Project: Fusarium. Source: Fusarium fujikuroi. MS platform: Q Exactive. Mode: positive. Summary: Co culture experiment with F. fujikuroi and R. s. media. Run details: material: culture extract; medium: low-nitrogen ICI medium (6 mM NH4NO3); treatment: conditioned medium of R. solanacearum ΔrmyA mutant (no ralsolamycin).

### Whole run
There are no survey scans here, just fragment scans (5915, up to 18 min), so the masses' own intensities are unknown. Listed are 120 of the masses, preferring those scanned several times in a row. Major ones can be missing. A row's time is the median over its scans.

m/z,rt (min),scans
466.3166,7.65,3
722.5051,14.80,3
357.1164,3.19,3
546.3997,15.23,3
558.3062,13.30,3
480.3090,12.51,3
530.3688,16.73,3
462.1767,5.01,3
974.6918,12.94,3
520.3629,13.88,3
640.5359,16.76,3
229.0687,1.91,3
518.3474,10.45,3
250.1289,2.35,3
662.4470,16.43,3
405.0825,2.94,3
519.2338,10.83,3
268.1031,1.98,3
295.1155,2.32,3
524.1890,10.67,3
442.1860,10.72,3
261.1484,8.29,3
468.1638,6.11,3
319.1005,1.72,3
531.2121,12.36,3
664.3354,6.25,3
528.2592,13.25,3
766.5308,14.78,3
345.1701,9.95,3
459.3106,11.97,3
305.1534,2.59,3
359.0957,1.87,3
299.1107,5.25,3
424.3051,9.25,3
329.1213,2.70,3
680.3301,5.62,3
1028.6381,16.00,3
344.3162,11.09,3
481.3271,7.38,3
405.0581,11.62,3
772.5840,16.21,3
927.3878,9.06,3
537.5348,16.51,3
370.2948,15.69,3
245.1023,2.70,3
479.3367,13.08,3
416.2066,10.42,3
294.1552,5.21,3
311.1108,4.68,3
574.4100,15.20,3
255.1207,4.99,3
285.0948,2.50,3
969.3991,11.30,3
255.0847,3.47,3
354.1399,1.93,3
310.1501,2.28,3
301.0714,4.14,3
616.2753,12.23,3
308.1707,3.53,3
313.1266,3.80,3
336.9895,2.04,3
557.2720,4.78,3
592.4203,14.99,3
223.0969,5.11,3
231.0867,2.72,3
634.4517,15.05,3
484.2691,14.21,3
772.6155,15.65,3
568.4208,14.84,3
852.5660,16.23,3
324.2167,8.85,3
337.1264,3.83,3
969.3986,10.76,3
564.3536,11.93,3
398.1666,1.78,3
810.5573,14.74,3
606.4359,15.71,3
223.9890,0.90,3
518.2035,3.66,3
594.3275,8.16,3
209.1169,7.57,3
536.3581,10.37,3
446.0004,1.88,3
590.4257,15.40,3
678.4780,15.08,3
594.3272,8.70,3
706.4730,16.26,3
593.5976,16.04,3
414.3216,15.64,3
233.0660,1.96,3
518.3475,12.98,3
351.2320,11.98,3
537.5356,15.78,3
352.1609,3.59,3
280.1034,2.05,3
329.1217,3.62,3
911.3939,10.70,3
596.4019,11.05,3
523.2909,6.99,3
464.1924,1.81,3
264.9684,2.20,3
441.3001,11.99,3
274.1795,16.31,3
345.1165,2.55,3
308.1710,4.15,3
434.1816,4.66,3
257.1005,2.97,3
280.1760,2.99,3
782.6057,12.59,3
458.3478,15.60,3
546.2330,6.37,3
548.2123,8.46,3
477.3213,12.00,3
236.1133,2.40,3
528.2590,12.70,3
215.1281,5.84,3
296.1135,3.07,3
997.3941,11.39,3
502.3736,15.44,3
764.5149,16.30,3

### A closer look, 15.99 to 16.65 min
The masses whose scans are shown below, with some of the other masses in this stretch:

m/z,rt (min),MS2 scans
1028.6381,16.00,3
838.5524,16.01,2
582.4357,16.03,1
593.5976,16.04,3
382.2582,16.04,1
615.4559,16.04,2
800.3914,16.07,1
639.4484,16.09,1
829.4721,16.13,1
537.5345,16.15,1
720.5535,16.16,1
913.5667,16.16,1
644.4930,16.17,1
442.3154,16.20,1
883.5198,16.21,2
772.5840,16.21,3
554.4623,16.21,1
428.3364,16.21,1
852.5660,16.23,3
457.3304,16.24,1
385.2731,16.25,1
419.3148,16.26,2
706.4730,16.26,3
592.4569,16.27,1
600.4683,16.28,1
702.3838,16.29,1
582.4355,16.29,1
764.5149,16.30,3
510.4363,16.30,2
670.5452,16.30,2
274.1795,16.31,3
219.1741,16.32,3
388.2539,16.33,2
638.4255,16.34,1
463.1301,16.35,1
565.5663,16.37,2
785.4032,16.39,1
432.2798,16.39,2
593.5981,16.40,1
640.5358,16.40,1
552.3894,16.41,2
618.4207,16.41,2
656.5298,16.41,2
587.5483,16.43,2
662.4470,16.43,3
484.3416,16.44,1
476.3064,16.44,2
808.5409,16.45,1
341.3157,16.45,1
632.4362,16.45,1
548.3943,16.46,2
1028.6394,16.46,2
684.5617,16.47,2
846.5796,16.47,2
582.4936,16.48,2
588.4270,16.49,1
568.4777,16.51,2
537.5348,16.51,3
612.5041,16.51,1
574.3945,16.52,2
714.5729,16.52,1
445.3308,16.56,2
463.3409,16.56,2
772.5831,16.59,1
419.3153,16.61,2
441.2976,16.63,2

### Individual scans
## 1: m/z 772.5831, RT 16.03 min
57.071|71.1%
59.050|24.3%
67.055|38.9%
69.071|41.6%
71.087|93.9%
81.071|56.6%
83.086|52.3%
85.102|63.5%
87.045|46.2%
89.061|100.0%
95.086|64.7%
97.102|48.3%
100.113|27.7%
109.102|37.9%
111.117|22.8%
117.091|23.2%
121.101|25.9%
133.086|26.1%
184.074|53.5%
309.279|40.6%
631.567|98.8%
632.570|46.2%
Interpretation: Ion formula C43H83NO8P+; adduct and structure open. Confidence 0.92. Likely class: Glycerophospholipids.
Assigned peaks:
- 631.567: C41H75O4+ loss of C2H8NO4P
- 309.279: C20H37O2+
- 184.074: C5H15NO4P+
- 121.101: C9H13+
- 117.091: C6H13O2+
- 111.117: C8H15+
- 109.102: C8H13+
- 100.113: C6H14N+
- 97.102: C7H13+
- 95.086: C7H11+
- 87.045: C4H7O2+
- 85.102: C6H13+
- 83.086: C6H11+
- 81.071: C6H9+
- 71.087: C5H11+
- 69.071: C5H9+
- 67.055: C5H7+
- 59.050: C3H7O+
- 57.071: C4H9+

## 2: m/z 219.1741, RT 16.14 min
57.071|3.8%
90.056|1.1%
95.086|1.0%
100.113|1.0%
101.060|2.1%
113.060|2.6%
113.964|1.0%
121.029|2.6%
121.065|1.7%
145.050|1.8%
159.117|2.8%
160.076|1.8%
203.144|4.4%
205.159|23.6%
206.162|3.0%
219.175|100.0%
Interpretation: Ion formula C15H23O+; adduct and structure open. A better scan would help confirm this. Confidence 0.95.
Possible structures (probability):
- 2,6-di-tert-butyl-4-methoxyphenol, COc1cc(C(C)(C)C)c(O)c(C(C)(C)C)c1 as [M+H-H2O]+ (0.17)
- 3,5-Di-tert-butyl-4-hydroxybenzyl alcohol, CC(C)(C)c1cc(CO)cc(C(C)(C)C)c1O as [M+H-H2O]+ (0.08)
- 3,5-Di-tert-butylbenzaldehyde, CC(C)(C)c1cc(C=O)cc(C(C)(C)C)c1 as [M+H]+ (0.03)
- something else (0.72)
Assigned peaks:
- 219.175: precursor
- 205.159: C14H21O+ loss of CH2
- 203.144: C14H19O+ loss of CH4
- 159.117: C12H15+ loss of C3H8O
- 121.065: C8H9O+ loss of C7H14
- 95.086: C7H11+ loss of C8H12O
- 57.071: C4H9+ loss of C11H14O

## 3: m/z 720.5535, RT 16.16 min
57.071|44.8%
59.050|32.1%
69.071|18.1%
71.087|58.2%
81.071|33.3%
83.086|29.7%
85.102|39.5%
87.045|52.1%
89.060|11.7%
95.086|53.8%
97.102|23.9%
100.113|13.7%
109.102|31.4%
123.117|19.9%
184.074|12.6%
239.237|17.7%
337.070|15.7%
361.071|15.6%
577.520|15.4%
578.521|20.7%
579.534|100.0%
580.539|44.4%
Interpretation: Ion formula C39H79NO8P+; adduct and structure open. Confidence 0.98. Likely class: Glycerophospholipids. A better scan would help confirm this.
Assigned peaks:
- 577.520: C37H69O4+
- 239.237: C16H31O+
- 184.074: C5H15NO4P+
- 123.117: C9H15+
- 109.102: C8H13+
- 100.113: C6H14N+
- 97.102: C7H13+
- 95.086: C7H11+
- 87.045: C4H7O2+
- 85.102: C6H13+
- 83.086: C6H11+
- 81.071: C6H9+
- 71.087: C5H11+
- 69.071: C5H9+
- 59.050: C3H7O+
- 57.071: C4H9+

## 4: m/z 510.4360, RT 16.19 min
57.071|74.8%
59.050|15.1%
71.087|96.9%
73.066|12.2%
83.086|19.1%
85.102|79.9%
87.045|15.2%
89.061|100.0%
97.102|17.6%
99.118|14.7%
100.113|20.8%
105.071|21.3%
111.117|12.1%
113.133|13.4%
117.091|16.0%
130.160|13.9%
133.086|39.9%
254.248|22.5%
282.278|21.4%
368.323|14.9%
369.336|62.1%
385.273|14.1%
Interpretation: Ion formula C27H60NO7+; adduct and structure open. Confidence 0.97. Likely class: Organooxygen compounds.
Assigned peaks:
- 254.248: C16H32NO+
- 117.091: C6H13O2+
- 113.133: C8H17+
- 111.117: C8H15+
- 105.071: C8H9+
- 99.118: C7H15+
- 97.102: C7H13+
- 87.045: C4H7O2+
- 85.102: C6H13+
- 83.086: C6H11+
- 73.066: C4H9O+
- 71.087: C5H11+
- 59.050: C3H7O+
- 57.071: C4H9+

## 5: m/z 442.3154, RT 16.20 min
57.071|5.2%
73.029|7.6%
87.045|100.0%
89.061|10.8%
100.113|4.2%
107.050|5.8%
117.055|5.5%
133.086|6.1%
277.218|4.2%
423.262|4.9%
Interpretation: C24H44NO6+; most likely C24H40O6 as [M+NH4]+. No structure assigned. Confidence 0.84.
Assigned peaks:
- 277.218: C18H29O2+ loss of C6H15NO4
- 117.055: C5H9O3+
- 107.050: C7H7O+
- 87.045: C4H7O2+
- 73.029: C3H5O2+
- 57.071: C4H9+

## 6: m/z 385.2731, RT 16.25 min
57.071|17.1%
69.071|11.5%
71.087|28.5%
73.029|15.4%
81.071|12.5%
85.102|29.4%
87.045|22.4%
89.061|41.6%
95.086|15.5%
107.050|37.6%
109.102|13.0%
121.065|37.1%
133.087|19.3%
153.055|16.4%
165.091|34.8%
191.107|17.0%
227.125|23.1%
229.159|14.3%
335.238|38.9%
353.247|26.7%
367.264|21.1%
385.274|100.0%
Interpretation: Ion formula C25H37O3+; adduct and structure open. Confidence 0.96.
Assigned peaks:
- 385.274: precursor
- 367.264: C25H35O2+ loss of H2O
- 353.247: C24H33O2+ loss of CH4O
- 335.238: C24H31O+
- 229.159: C16H21O+ loss of C9H16O2
- 191.107: C12H15O2+ loss of C13H22O
- 165.091: C10H13O2+
- 153.055: C8H9O3+
- 121.065: C8H9O+
- 109.102: C8H13+
- 107.050: C7H7O+
- 95.086: C7H11+
- 87.045: C4H7O2+
- 85.102: C6H13+
- 81.071: C6H9+
- 73.029: C3H5O2+
- 71.087: C5H11+
- 69.071: C5H9+
- 57.071: C4H9+

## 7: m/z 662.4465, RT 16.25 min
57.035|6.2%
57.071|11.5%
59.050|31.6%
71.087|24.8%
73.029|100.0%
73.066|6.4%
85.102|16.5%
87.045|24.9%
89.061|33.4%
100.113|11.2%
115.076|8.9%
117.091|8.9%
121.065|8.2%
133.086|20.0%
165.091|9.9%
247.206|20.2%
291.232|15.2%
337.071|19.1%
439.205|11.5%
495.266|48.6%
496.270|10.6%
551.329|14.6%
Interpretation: C34H64NO11+; most likely C34H60O11 as [M+NH4]+. No structure assigned. Confidence 0.98. Likely class: Benzene and substituted derivatives.
Possible structures for C34H60O11 [M+NH4]+ (probability):
- CCCCCCCCCc1ccc(OCCOCCOCCOCCOCCOCCOCCOCCOCCC(=O)O)cc1 (0.18)
- CCCCCCCCCc1ccc(OCCOCCOCCOCCOCCOCCOCCOCCOCC(=O)OC)cc1 (0.07)
- CCCCCCCCCc1ccc(OCCOCCOCCOCCOCCOCCOCCOCCOCCOC=O)cc1 (in silico) (0.03)
- something else (0.72)
Assigned peaks:
- 291.232: C19H31O2+
- 247.206: C17H27O+
- 165.091: C10H13O2+
- 133.086: C6H13O3+
- 121.065: C8H9O+
- 117.091: C6H13O2+
- 115.076: C6H11O2+
- 89.061: C4H9O2+
- 87.045: C4H7O2+
- 85.102: C6H13+
- 73.066: C4H9O+
- 73.029: C3H5O2+
- 71.087: C5H11+
- 59.050: C3H7O+
- 57.071: C4H9+
- 57.035: C3H5O+

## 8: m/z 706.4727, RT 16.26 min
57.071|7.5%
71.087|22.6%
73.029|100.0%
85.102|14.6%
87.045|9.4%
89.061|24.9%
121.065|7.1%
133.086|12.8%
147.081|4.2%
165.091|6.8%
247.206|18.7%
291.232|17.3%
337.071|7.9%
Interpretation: C36H68NO12+; most likely C36H64O12 as [M+NH4]+. No structure assigned. Confidence 0.91.
Possible structures for C36H64O12 [M+NH4]+ (probability):
- CCCCCCCCCc1ccc(OCCOCCOCCOCCOCCOCCOCCOCCOCCOCCOC=O)cc1 (in silico) (0.15)
- CCCCCCCCCc1ccc(OCCOCCOCCOCCOCCOCCOCCOCCOCCOCC(=O)OC)cc1 (0.08)
- CCCCCCCCCc1ccc(OCCOCCOCCOCCOCCOCCOCCOCCOCCOCCC(=O)O)cc1 (0.07)
- something else (0.70)
Assigned peaks:
- 291.232: C19H31O2+
- 247.206: C17H27O+
- 165.091: C10H13O2+
- 147.081: C10H11O+
- 133.086: C6H13O3+
- 121.065: C8H9O+
- 89.061: C4H9O2+
- 87.045: C4H7O2+
- 85.102: C6H13+
- 73.029: C3H5O2+
- 71.087: C5H11+
- 57.071: C4H9+

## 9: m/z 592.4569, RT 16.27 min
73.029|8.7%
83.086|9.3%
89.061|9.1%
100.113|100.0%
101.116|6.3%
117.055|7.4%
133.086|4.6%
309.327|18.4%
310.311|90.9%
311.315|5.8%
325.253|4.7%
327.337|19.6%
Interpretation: Low-mass fragments fit 117.055 C5H9O3+, 100.113 C6H14N+, 89.061 C4H9O2+, 83.086 C6H11+.

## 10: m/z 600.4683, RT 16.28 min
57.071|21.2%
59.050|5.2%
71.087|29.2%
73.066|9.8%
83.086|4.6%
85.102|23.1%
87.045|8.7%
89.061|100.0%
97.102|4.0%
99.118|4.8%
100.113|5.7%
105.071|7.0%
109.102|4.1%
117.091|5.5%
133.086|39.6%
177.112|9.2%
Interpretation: Ion formula C30H66NO10+; adduct and structure open. Confidence 1.00. Likely class: Organooxygen compounds.
Assigned peaks:
- 177.112: C8H17O4+
- 133.086: C6H13O3+
- 117.091: C6H13O2+
- 109.102: C8H13+
- 105.071: C8H9+
- 99.118: C7H15+
- 97.102: C7H13+
- 89.061: C4H9O2+
- 87.045: C4H7O2+
- 85.102: C6H13+
- 83.086: C6H11+
- 73.066: C4H9O+
- 71.087: C5H11+
- 57.071: C4H9+

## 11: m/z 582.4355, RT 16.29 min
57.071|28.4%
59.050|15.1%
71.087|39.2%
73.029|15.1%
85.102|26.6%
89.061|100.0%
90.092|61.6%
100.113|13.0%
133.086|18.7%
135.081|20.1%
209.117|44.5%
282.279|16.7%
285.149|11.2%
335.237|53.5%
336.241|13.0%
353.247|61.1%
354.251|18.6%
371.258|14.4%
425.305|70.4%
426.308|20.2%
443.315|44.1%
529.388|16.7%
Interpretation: Ion formula C33H60NO7+; adduct and structure open. Confidence 0.97.
Assigned peaks:
- 529.388: C33H53O5+ loss of 2 H2O + NH3
- 285.149: C18H21O3+
- 282.279: C18H36NO+
- 209.117: C12H17O3+
- 135.081: C9H11O+
- 85.102: C6H13+
- 73.029: C3H5O2+
- 71.087: C5H11+
- 59.050: C3H7O+
- 57.071: C4H9+

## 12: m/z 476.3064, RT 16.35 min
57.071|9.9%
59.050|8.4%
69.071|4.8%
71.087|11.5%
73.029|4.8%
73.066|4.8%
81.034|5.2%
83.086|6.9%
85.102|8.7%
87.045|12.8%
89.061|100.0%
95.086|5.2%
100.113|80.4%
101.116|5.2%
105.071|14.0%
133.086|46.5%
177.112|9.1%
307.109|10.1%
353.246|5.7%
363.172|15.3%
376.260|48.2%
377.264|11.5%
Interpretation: Ion formula C20H46NO11+; adduct and structure open. Confidence 0.91. Likely class: Organooxygen compounds.
Assigned peaks:
- 177.112: C8H17O4+
- 133.086: C6H13O3+
- 105.071: C8H9+
- 95.086: C7H11+
- 89.061: C4H9O2+
- 87.045: C4H7O2+
- 85.102: C6H13+
- 83.086: C6H11+
- 81.034: C5H5O+
- 73.066: C4H9O+
- 73.029: C3H5O2+
- 71.087: C5H11+
- 69.071: C5H9+
- 59.050: C3H7O+
- 57.071: C4H9+

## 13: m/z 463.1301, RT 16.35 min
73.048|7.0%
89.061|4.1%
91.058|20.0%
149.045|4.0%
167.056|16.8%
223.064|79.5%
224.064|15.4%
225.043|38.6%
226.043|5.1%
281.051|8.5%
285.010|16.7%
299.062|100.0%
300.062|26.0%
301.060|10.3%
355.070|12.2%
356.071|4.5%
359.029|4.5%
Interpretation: Likely siloxane background ion. Confidence 0.92.

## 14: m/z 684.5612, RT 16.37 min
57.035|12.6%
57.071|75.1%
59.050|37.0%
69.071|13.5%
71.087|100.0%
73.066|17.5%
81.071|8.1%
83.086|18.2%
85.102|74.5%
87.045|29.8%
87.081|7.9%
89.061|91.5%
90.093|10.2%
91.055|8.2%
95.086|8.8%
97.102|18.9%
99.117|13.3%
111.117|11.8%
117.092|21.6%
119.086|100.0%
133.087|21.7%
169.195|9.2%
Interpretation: C36H78NO10+; most likely C36H74O10 as [M+NH4]+. No structure assigned. Confidence 0.99. Likely class: Organooxygen compounds.
Possible structures for C36H74O10 [M+NH4]+ (probability):
- CCCCCCCCCCCCOCC(C)OCC(C)OCC(C)OCC(C)OCC(C)OCC(C)OCCOCCOCCO (0.23)
- CCCCCCCCCCCCCCCCCCOCCOCCOCCOCCOCCOCCOCCOCCOCCO (0.06)
- CCCCCCCCCCCCCCOCC(C)OCC(C)OCC(C)OCC(C)OCCOCCOCCOCCOCCO (0.04)
- something else (0.67)
Assigned peaks:
- 119.086: C9H11+
- 117.092: C6H13O2+
- 111.117: C8H15+
- 99.117: C7H15+
- 97.102: C7H13+
- 95.086: C7H11+
- 91.055: C7H7+
- 87.081: C5H11O+
- 87.045: C4H7O2+
- 85.102: C6H13+
- 83.086: C6H11+
- 81.071: C6H9+
- 73.066: C4H9O+
- 71.087: C5H11+
- 69.071: C5H9+
- 59.050: C3H7O+
- 57.071: C4H9+

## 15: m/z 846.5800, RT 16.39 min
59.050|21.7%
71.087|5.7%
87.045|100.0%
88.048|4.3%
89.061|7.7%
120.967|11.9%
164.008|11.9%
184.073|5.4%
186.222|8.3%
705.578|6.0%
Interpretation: Low-mass fragments fit 89.061 C4H9O2+, 87.045 C4H7O2+.

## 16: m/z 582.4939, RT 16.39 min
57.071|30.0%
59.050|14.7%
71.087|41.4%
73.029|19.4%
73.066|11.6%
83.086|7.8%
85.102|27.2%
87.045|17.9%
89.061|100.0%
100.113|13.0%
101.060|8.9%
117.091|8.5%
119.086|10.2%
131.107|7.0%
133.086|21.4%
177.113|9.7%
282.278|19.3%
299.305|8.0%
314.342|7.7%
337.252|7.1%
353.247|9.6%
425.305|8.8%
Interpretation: [M+NH4]+ of C31H64O8; a weak lead is CCCCCCCCCCCCCCCCCOCCOCCOCCOCCOCCOCCOCCO or something close to it. Confidence 0.51. Likely class: Organooxygen compounds.
Possible structures for C31H64O8 [M+NH4]+ (probability):
- CCCCCCCCCCCCCCCCCOCCOCCOCCOCCOCCOCCOCCO (0.18)
- CCCCCCCCCCCCCCOCC(C)OCC(C)OCC(C)OCCOCCOCCOCCO (0.08)
- CCCCCCCCCCCCCCCOCC(C)OCC(C)OCCOCCOCCOCCOCCO (0.07)
- something else (0.67)
Assigned peaks:
- 314.342: C20H44NO+
- 131.107: C7H15O2+
- 119.086: C9H11+
- 117.091: C6H13O2+
- 101.060: C5H9O2+
- 87.045: C4H7O2+
- 85.102: C6H13+
- 83.086: C6H11+
- 73.066: C4H9O+
- 73.029: C3H5O2+
- 71.087: C5H11+
- 59.050: C3H7O+
- 57.071: C4H9+

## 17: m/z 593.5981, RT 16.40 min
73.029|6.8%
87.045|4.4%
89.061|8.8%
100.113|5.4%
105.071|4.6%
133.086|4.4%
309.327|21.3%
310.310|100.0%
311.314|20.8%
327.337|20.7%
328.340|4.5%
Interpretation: Ion formula C38H77N2O2+; adduct and structure open.

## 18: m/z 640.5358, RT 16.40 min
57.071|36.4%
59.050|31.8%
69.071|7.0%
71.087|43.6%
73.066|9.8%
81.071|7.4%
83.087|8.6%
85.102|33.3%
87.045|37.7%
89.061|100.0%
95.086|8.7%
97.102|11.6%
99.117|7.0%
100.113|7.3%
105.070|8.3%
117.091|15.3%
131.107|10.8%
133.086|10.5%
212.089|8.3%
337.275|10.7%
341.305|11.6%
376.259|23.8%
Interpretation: C34H74NO9+; most likely C34H70O9 as [M+NH4]+. No structure assigned. Confidence 0.93. Likely class: Organooxygen compounds.
Possible structures for C34H70O9 [M+NH4]+ (probability):
- CCCCCCCCCCCCCCCCCCOCCOCCOCCOCCOCCOCCOCCOCCO (0.07)
- CCCCCCCCCCCCCOCC(C)OCC(C)OCC(C)OCC(C)OCC(C)OCCOCCOCCO (0.05)
- CCCCCCCCCCCCCCOCC(C)OCC(C)OCC(C)OCC(C)OCCOCCOCCOCCO (0.04)
- CCCCCCCCCCCCOCC(C)OCC(C)OCC(C)OCC(C)OCC(C)OCC(C)OCCOCCO (0.04)
- something else (0.80)
Assigned peaks:
- 341.305: C21H41O3+
- 337.275: C21H37O3+
- 131.107: C7H15O2+
- 117.091: C6H13O2+
- 105.070: C8H9+
- 99.117: C7H15+
- 97.102: C7H13+
- 95.086: C7H11+
- 87.045: C4H7O2+
- 85.102: C6H13+
- 83.087: C6H11+
- 81.071: C6H9+
- 73.066: C4H9O+
- 71.087: C5H11+
- 69.071: C5H9+
- 59.050: C3H7O+
- 57.071: C4H9+

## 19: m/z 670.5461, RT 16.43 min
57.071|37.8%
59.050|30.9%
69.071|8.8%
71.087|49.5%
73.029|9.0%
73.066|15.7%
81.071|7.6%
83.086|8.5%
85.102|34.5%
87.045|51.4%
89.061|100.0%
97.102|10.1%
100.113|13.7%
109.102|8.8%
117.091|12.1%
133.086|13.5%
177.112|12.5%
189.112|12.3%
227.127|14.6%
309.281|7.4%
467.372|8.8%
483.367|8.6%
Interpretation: C35H76NO10+; most likely C35H72O10 as [M+NH4]+. No structure assigned. Confidence 0.93. Likely class: Organooxygen compounds.
Possible structures for C35H72O10 [M+NH4]+ (probability):
- CCCCCCCCCCCCOCC(C)OCC(C)OCC(C)OCC(C)OCC(C)OCCOCCOCCOCCO (0.07)
- CCCCCCCCCCCCOCCOCCOCCOCCOCCOCCOCCOCCOCCOCCCCC (0.07)
- CCCCCCCCCCCCOCCOCCOCCOCCOC(C)COC(C)COC(C)COC(C)COC(C)CO (0.05)
- CCCCCCCCCCCCOCCOCCOCCOCCOCCOCCOCCOCCOCCOCC(C)CC (0.05)
- something else (0.76)
Assigned peaks:
- 309.281: C20H37O2+
- 189.112: C9H17O4+
- 117.091: C6H13O2+
- 109.102: C8H13+
- 97.102: C7H13+
- 87.045: C4H7O2+
- 85.102: C6H13+
- 83.086: C6H11+
- 81.071: C6H9+
- 73.066: C4H9O+
- 73.029: C3H5O2+
- 71.087: C5H11+
- 69.071: C5H9+
- 59.050: C3H7O+
- 57.071: C4H9+

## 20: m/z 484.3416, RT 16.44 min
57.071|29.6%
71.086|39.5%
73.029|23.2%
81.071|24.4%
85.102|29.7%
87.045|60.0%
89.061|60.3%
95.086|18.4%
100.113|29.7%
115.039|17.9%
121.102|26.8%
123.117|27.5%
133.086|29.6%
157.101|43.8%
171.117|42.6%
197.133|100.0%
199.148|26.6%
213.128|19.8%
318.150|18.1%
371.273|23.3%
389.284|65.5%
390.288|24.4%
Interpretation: Ion formula C30H46NO4+; adduct and structure open. Confidence 0.98.
Assigned peaks:
- 389.284: C28H37O+
- 371.273: C28H35+
- 213.128: C15H17O+
- 199.148: C15H19+
- 197.133: C15H17+
- 171.117: C13H15+
- 157.101: C12H13+
- 123.117: C9H15+
- 121.102: C9H13+
- 115.039: C5H7O3+
- 95.086: C7H11+
- 87.045: C4H7O2+
- 85.102: C6H13+
- 81.071: C6H9+
- 73.029: C3H5O2+
- 71.086: C5H11+
- 57.071: C4H9+

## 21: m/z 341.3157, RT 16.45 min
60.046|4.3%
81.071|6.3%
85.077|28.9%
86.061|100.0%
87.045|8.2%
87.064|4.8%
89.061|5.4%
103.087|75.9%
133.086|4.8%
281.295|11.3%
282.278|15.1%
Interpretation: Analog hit: GABA-C16:0 | CCCCCCCCCCCCCCCC(=O)NCCCC(=O)O | [M+H]+ | delta -0.9840 | +HN -O. Likely C20H40N2O2, observed as [M+H]+. The formula is firmer than the structure.
Assigned peaks:
- 103.087: C4H11N2O+
- 87.045: C4H7O2+
- 86.061: C4H8NO+
- 85.077: C4H9N2+
- 81.071: C6H9+

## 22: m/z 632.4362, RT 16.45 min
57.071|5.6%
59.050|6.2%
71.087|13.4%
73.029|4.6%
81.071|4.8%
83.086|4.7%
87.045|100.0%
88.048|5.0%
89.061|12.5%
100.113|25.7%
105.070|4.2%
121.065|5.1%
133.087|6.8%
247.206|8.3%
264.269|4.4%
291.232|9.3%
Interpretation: Ion formula C33H62NO10+; adduct and structure open. Confidence 0.95. Likely class: Phenol ethers.
Assigned peaks:
- 291.232: C19H31O2+
- 264.269: C18H34N+
- 247.206: C17H27O+
- 133.087: C6H13O3+
- 121.065: C8H9O+
- 105.070: C8H9+
- 89.061: C4H9O2+
- 87.045: C4H7O2+
- 83.086: C6H11+
- 81.071: C6H9+
- 73.029: C3H5O2+
- 71.087: C5H11+
- 59.050: C3H7O+
- 57.071: C4H9+

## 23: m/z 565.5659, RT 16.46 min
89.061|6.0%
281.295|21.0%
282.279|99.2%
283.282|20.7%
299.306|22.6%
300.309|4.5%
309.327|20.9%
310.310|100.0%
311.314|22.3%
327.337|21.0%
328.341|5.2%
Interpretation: Likely N-[2-(hexadecanoylamino)ethyl]octadecanamide, CCCCCCCCCCCCCCCCCC(=O)NCCNC(=O)CCCCCCCCCCCCCCC or a close isomer (C36H72N2O2, [M+H]+). Confidence 0.73. Likely class: Fatty Acyls.
Assigned peaks:
- 327.337: C20H43N2O+
- 310.310: C20H40NO+
- 309.327: C20H41N2+
- 299.306: C18H39N2O+
- 281.295: C18H37N2+

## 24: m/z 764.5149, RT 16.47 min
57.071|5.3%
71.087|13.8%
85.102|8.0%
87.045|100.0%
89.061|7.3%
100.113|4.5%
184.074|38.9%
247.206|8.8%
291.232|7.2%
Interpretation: Low-mass fragments fit 89.061 C4H9O2+, 87.045 C4H7O2+, 85.102 C6H13+.

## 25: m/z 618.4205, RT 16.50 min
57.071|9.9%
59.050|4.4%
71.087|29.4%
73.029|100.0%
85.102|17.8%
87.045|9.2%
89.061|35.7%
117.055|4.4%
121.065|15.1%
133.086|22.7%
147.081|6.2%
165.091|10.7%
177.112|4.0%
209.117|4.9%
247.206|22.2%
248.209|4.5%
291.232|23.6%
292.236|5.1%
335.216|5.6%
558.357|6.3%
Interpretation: Tentative composition C32H60NO10+. Confidence 0.63.
Possible structures for C32H56O10 [M+NH4]+ (probability):
- CCCCCCCCCc1ccc(OCCOCCOCCOCCOCCOCCOCCOCCOC=O)cc1 (in silico) (0.10)
- CCCCCCCCCc1ccc(OCCOCCOCCOCCOCCOCCOCCOCCC(=O)O)cc1 (0.04)
- something else (0.86)
Assigned peaks:
- 291.232: C19H31O2+
- 247.206: C17H27O+
- 209.117: C12H17O3+
- 177.112: C8H17O4+
- 165.091: C10H13O2+
- 147.081: C10H11O+
- 133.086: C6H13O3+
- 121.065: C8H9O+
- 117.055: C5H9O3+
- 89.061: C4H9O2+
- 87.045: C4H7O2+
- 85.102: C6H13+
- 73.029: C3H5O2+
- 71.087: C5H11+
- 59.050: C3H7O+
- 57.071: C4H9+

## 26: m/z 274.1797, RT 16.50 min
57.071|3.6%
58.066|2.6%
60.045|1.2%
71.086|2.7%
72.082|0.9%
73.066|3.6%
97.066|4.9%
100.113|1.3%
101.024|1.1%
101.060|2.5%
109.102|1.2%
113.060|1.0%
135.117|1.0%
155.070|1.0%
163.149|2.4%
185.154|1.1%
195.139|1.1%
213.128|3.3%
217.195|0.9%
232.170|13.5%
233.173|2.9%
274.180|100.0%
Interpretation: C17H24NO2+; most likely C17H23NO2 as [M+H]+. No structure assigned. Confidence 0.83.
Assigned peaks:
- 274.180: precursor
- 232.170: C15H22NO+ loss of C2H2O
- 213.128: C15H17O+ loss of C2H7NO
- 195.139: C12H19O2+ loss of C5H5N
- 185.154: C11H21O2+ loss of C6H3N
- 163.149: C12H19+ loss of C5H5NO2
- 135.117: C10H15+ loss of C7H9NO2
- 113.060: C6H9O2+ loss of C11H15N
- 109.102: C8H13+ loss of C9H11NO2
- 101.060: C5H9O2+ loss of C12H15N
- 100.113: C6H14N+ loss of C11H10O2
- 97.066: C6H9O+ loss of C11H15NO
- 73.066: C4H9O+
- 72.082: C4H10N+
- 71.086: C5H11+
- 60.045: C2H6NO+
- 58.066: C3H8N+
- 57.071: C4H9+

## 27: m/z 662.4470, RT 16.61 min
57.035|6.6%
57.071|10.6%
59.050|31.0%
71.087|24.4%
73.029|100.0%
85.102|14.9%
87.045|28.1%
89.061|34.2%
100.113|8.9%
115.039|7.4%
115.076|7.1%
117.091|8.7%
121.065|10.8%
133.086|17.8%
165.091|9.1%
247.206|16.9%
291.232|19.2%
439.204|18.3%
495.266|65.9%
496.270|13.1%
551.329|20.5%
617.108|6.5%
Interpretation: C34H64NO11+; most likely C34H60O11 as [M+NH4]+. No structure assigned. Confidence 0.98. Likely class: Benzene and substituted derivatives.
Possible structures for C34H60O11 [M+NH4]+ (probability):
- CCCCCCCCCc1ccc(OCCOCCOCCOCCOCCOCCOCCOCCOCCC(=O)O)cc1 (0.18)
- CCCCCCCCCc1ccc(OCCOCCOCCOCCOCCOCCOCCOCCOCC(=O)OC)cc1 (0.07)
- CCCCCCCCCc1ccc(OCCOCCOCCOCCOCCOCCOCCOCCOCCOC=O)cc1 (in silico) (0.03)
- something else (0.72)
Assigned peaks:
- 291.232: C19H31O2+
- 247.206: C17H27O+
- 165.091: C10H13O2+
- 133.086: C6H13O3+
- 121.065: C8H9O+
- 117.091: C6H13O2+
- 115.076: C6H11O2+
- 115.039: C5H7O3+
- 89.061: C4H9O2+
- 87.045: C4H7O2+
- 85.102: C6H13+
- 73.029: C3H5O2+
- 71.087: C5H11+
- 59.050: C3H7O+
- 57.071: C4H9+
- 57.035: C3H5O+

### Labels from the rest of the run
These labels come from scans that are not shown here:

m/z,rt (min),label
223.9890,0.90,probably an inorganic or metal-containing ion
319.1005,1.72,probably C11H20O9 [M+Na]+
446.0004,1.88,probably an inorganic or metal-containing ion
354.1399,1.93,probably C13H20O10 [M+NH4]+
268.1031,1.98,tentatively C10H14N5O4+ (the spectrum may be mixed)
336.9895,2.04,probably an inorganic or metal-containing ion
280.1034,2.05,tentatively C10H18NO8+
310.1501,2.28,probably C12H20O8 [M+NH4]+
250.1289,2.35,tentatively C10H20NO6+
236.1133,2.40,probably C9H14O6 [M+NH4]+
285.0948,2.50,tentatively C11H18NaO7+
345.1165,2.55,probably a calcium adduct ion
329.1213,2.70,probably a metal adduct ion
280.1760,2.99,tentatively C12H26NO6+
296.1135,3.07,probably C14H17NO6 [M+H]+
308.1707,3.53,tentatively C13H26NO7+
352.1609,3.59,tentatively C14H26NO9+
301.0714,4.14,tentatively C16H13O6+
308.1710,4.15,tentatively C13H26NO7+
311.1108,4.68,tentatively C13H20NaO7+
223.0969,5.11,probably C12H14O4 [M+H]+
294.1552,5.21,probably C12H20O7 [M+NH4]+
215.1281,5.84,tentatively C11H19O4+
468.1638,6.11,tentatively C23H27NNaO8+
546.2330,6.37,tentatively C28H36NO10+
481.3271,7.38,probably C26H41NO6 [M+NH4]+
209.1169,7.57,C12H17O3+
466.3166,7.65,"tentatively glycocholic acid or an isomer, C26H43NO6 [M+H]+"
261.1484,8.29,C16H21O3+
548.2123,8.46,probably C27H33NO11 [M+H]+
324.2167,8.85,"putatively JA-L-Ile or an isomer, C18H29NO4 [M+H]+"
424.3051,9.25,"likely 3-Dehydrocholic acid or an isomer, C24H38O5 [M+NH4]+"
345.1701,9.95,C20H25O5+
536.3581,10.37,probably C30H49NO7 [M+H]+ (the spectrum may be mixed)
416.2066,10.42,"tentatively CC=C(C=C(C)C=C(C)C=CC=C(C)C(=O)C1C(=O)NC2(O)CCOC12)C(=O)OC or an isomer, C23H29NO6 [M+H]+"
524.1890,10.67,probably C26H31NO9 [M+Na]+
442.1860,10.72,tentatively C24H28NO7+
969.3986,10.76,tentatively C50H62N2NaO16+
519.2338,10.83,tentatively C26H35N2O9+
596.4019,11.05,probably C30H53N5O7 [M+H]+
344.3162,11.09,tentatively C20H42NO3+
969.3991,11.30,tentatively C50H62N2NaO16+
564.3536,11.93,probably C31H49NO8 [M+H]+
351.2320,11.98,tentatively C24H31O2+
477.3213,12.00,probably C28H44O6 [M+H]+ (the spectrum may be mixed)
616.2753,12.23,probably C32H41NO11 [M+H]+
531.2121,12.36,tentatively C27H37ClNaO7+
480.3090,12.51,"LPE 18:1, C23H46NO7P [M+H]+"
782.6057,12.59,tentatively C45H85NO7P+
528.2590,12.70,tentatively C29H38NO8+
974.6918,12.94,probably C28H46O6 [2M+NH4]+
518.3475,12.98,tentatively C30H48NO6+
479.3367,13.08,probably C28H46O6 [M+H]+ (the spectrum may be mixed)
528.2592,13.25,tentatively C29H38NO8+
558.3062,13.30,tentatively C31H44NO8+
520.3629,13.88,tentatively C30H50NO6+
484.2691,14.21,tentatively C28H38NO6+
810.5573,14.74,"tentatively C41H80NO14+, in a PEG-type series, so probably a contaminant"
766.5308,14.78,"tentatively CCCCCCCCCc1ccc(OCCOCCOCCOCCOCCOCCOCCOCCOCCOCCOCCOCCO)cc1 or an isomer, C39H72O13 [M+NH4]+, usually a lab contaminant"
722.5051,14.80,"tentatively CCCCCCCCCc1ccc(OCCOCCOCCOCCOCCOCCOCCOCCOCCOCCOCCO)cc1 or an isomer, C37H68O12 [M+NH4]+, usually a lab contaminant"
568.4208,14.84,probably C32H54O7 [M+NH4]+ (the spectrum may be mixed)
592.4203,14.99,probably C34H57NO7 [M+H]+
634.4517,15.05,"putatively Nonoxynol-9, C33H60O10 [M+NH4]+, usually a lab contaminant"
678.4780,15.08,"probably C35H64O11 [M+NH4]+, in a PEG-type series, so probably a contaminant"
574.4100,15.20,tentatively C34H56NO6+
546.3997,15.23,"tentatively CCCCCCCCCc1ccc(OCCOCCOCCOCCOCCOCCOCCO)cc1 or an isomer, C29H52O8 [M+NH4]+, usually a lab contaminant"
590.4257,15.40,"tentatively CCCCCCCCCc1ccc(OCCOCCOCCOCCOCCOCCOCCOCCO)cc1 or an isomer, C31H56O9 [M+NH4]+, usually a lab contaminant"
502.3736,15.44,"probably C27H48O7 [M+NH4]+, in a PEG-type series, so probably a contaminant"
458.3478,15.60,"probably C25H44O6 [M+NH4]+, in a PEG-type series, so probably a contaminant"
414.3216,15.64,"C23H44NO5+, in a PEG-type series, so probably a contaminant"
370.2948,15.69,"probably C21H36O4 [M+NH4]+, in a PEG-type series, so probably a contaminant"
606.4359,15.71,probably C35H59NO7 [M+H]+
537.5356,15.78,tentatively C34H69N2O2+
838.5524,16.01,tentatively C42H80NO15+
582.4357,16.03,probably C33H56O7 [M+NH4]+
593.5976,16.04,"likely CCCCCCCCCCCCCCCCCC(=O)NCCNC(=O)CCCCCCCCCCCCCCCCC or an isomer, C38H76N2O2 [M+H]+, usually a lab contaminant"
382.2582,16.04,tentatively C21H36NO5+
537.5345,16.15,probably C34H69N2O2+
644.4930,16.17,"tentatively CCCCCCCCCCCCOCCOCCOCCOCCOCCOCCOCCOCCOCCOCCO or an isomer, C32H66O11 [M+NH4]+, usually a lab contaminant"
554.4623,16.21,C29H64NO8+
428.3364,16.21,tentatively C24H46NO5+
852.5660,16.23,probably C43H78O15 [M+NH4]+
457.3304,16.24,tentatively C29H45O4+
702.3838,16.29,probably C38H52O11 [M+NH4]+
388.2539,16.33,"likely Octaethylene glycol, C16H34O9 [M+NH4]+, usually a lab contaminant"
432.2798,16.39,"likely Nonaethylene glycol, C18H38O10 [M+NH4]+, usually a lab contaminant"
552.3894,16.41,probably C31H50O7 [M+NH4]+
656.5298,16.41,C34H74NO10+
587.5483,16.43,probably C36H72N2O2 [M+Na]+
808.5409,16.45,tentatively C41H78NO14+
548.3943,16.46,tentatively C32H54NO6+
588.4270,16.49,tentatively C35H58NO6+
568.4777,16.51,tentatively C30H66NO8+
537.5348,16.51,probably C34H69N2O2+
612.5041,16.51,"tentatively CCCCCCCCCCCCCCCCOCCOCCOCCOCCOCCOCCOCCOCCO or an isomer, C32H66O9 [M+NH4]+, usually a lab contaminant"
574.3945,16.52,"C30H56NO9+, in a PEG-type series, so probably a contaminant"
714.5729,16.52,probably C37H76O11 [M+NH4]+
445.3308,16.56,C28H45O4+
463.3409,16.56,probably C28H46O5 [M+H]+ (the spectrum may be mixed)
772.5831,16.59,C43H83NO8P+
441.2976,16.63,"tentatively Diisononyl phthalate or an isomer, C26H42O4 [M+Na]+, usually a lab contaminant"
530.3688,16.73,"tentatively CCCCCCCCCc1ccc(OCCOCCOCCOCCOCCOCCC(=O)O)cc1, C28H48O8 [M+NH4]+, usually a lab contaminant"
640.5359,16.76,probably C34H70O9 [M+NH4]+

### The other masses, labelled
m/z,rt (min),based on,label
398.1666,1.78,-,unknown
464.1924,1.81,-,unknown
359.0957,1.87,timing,probably [M+Na]+ of the molecule that gives 354.1399 (C13H20O10)
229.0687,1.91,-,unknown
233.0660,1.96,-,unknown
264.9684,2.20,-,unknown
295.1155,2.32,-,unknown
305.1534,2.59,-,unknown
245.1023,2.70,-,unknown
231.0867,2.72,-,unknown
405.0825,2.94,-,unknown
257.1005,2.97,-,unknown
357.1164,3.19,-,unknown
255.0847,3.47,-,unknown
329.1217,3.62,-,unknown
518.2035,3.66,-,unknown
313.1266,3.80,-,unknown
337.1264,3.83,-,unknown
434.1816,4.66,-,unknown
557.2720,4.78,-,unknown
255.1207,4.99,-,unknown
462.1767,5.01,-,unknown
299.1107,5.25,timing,probably [M+Na]+ of the molecule that gives 294.1552 (C12H20O7)
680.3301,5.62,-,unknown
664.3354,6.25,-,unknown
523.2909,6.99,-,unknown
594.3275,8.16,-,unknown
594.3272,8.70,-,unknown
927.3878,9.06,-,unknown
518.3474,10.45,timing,probably [M+H-H2O]+ of the molecule that gives 536.3581 (C30H49NO7)
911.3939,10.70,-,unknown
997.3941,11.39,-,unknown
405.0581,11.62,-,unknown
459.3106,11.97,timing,probably [M+H-H2O]+ of the molecule that gives 477.3213 (C28H44O6)
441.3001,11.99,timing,probably [M+H-2H2O]+ of the molecule that gives 477.3213 (C28H44O6)
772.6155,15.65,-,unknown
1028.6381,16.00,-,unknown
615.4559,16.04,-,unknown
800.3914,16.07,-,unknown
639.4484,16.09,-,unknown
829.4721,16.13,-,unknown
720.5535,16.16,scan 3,probably C39H79NO8P+
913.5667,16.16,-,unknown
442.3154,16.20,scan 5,probably C24H40O6 [M+NH4]+
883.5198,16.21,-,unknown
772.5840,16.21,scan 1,C43H83NO8P+
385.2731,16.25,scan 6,C25H37O3+
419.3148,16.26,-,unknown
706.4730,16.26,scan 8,"probably C36H64O12 [M+NH4]+, in a PEG-type series, so probably a contaminant"
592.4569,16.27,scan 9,unknown
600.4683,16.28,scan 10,C30H66NO10+
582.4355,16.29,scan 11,C33H60NO7+
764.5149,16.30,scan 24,unknown
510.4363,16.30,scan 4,C27H60NO7+
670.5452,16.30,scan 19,probably C35H72O10 [M+NH4]+
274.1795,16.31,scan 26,probably C17H23NO2 [M+H]+
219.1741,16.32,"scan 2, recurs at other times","probably C15H23O+ (perhaps background, or a peak's tail)"
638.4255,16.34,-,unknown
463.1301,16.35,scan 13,probably a siloxane background ion
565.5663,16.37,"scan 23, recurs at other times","likely N-[2-(hexadecanoylamino)ethyl]octadecanamide or an isomer, C36H72N2O2 [M+H]+, usually a lab contaminant (perhaps background, or a peak's tail)"
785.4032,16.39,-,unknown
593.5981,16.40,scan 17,probably C38H77N2O2+
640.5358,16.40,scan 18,probably C34H70O9 [M+NH4]+
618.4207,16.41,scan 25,"tentatively C32H60NO10+, in a PEG-type series, so probably a contaminant"
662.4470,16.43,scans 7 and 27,"probably C34H60O11 [M+NH4]+, in a PEG-type series, so probably a contaminant"
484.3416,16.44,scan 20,C30H46NO4+
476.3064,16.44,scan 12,C20H46NO11+
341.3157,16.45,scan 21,probably C20H40N2O2 [M+H]+
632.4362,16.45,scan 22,C33H62NO10+
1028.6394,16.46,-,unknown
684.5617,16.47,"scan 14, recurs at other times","probably C36H74O10 [M+NH4]+ (perhaps background, or a peak's tail)"
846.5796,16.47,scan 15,unknown
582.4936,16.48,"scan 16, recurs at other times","tentatively CCCCCCCCCCCCCCCCCOCCOCCOCCOCCOCCOCCOCCO or an isomer, C31H64O8 [M+NH4]+, usually a lab contaminant (perhaps background, or a peak's tail)"
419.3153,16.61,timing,"probably [M+H]+ of the molecule that gives 441.2976 (tentatively Diisononyl phthalate or an isomer), usually a lab contaminant"

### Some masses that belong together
- At 1.93 min, 2 masses probably come from one molecule, C13H20O10: 354.1399 [M+NH4]+ and 359.0957 [M+Na]+.
- At 5.21 min, 2 masses probably come from one molecule, C12H20O7: 294.1552 [M+NH4]+ and 299.1107 [M+Na]+.
- At 10.37 min, 2 masses probably come from one molecule, C30H49NO7: 536.3581 [M+H]+ and 518.3474 [M+H-H2O]+.
- At 12.00 min, 3 masses probably come from one molecule, C28H44O6: 477.3213 [M+H]+, 459.3106 [M+H-H2O]+ and 441.3001 [M+H-2H2O]+.
- At 16.63 min, 2 masses probably come from one molecule, tentatively Diisononyl phthalate or an isomer (C26H42O4), usually a lab contaminant: 441.2976 [M+Na]+ and 419.3153 [M+H]+.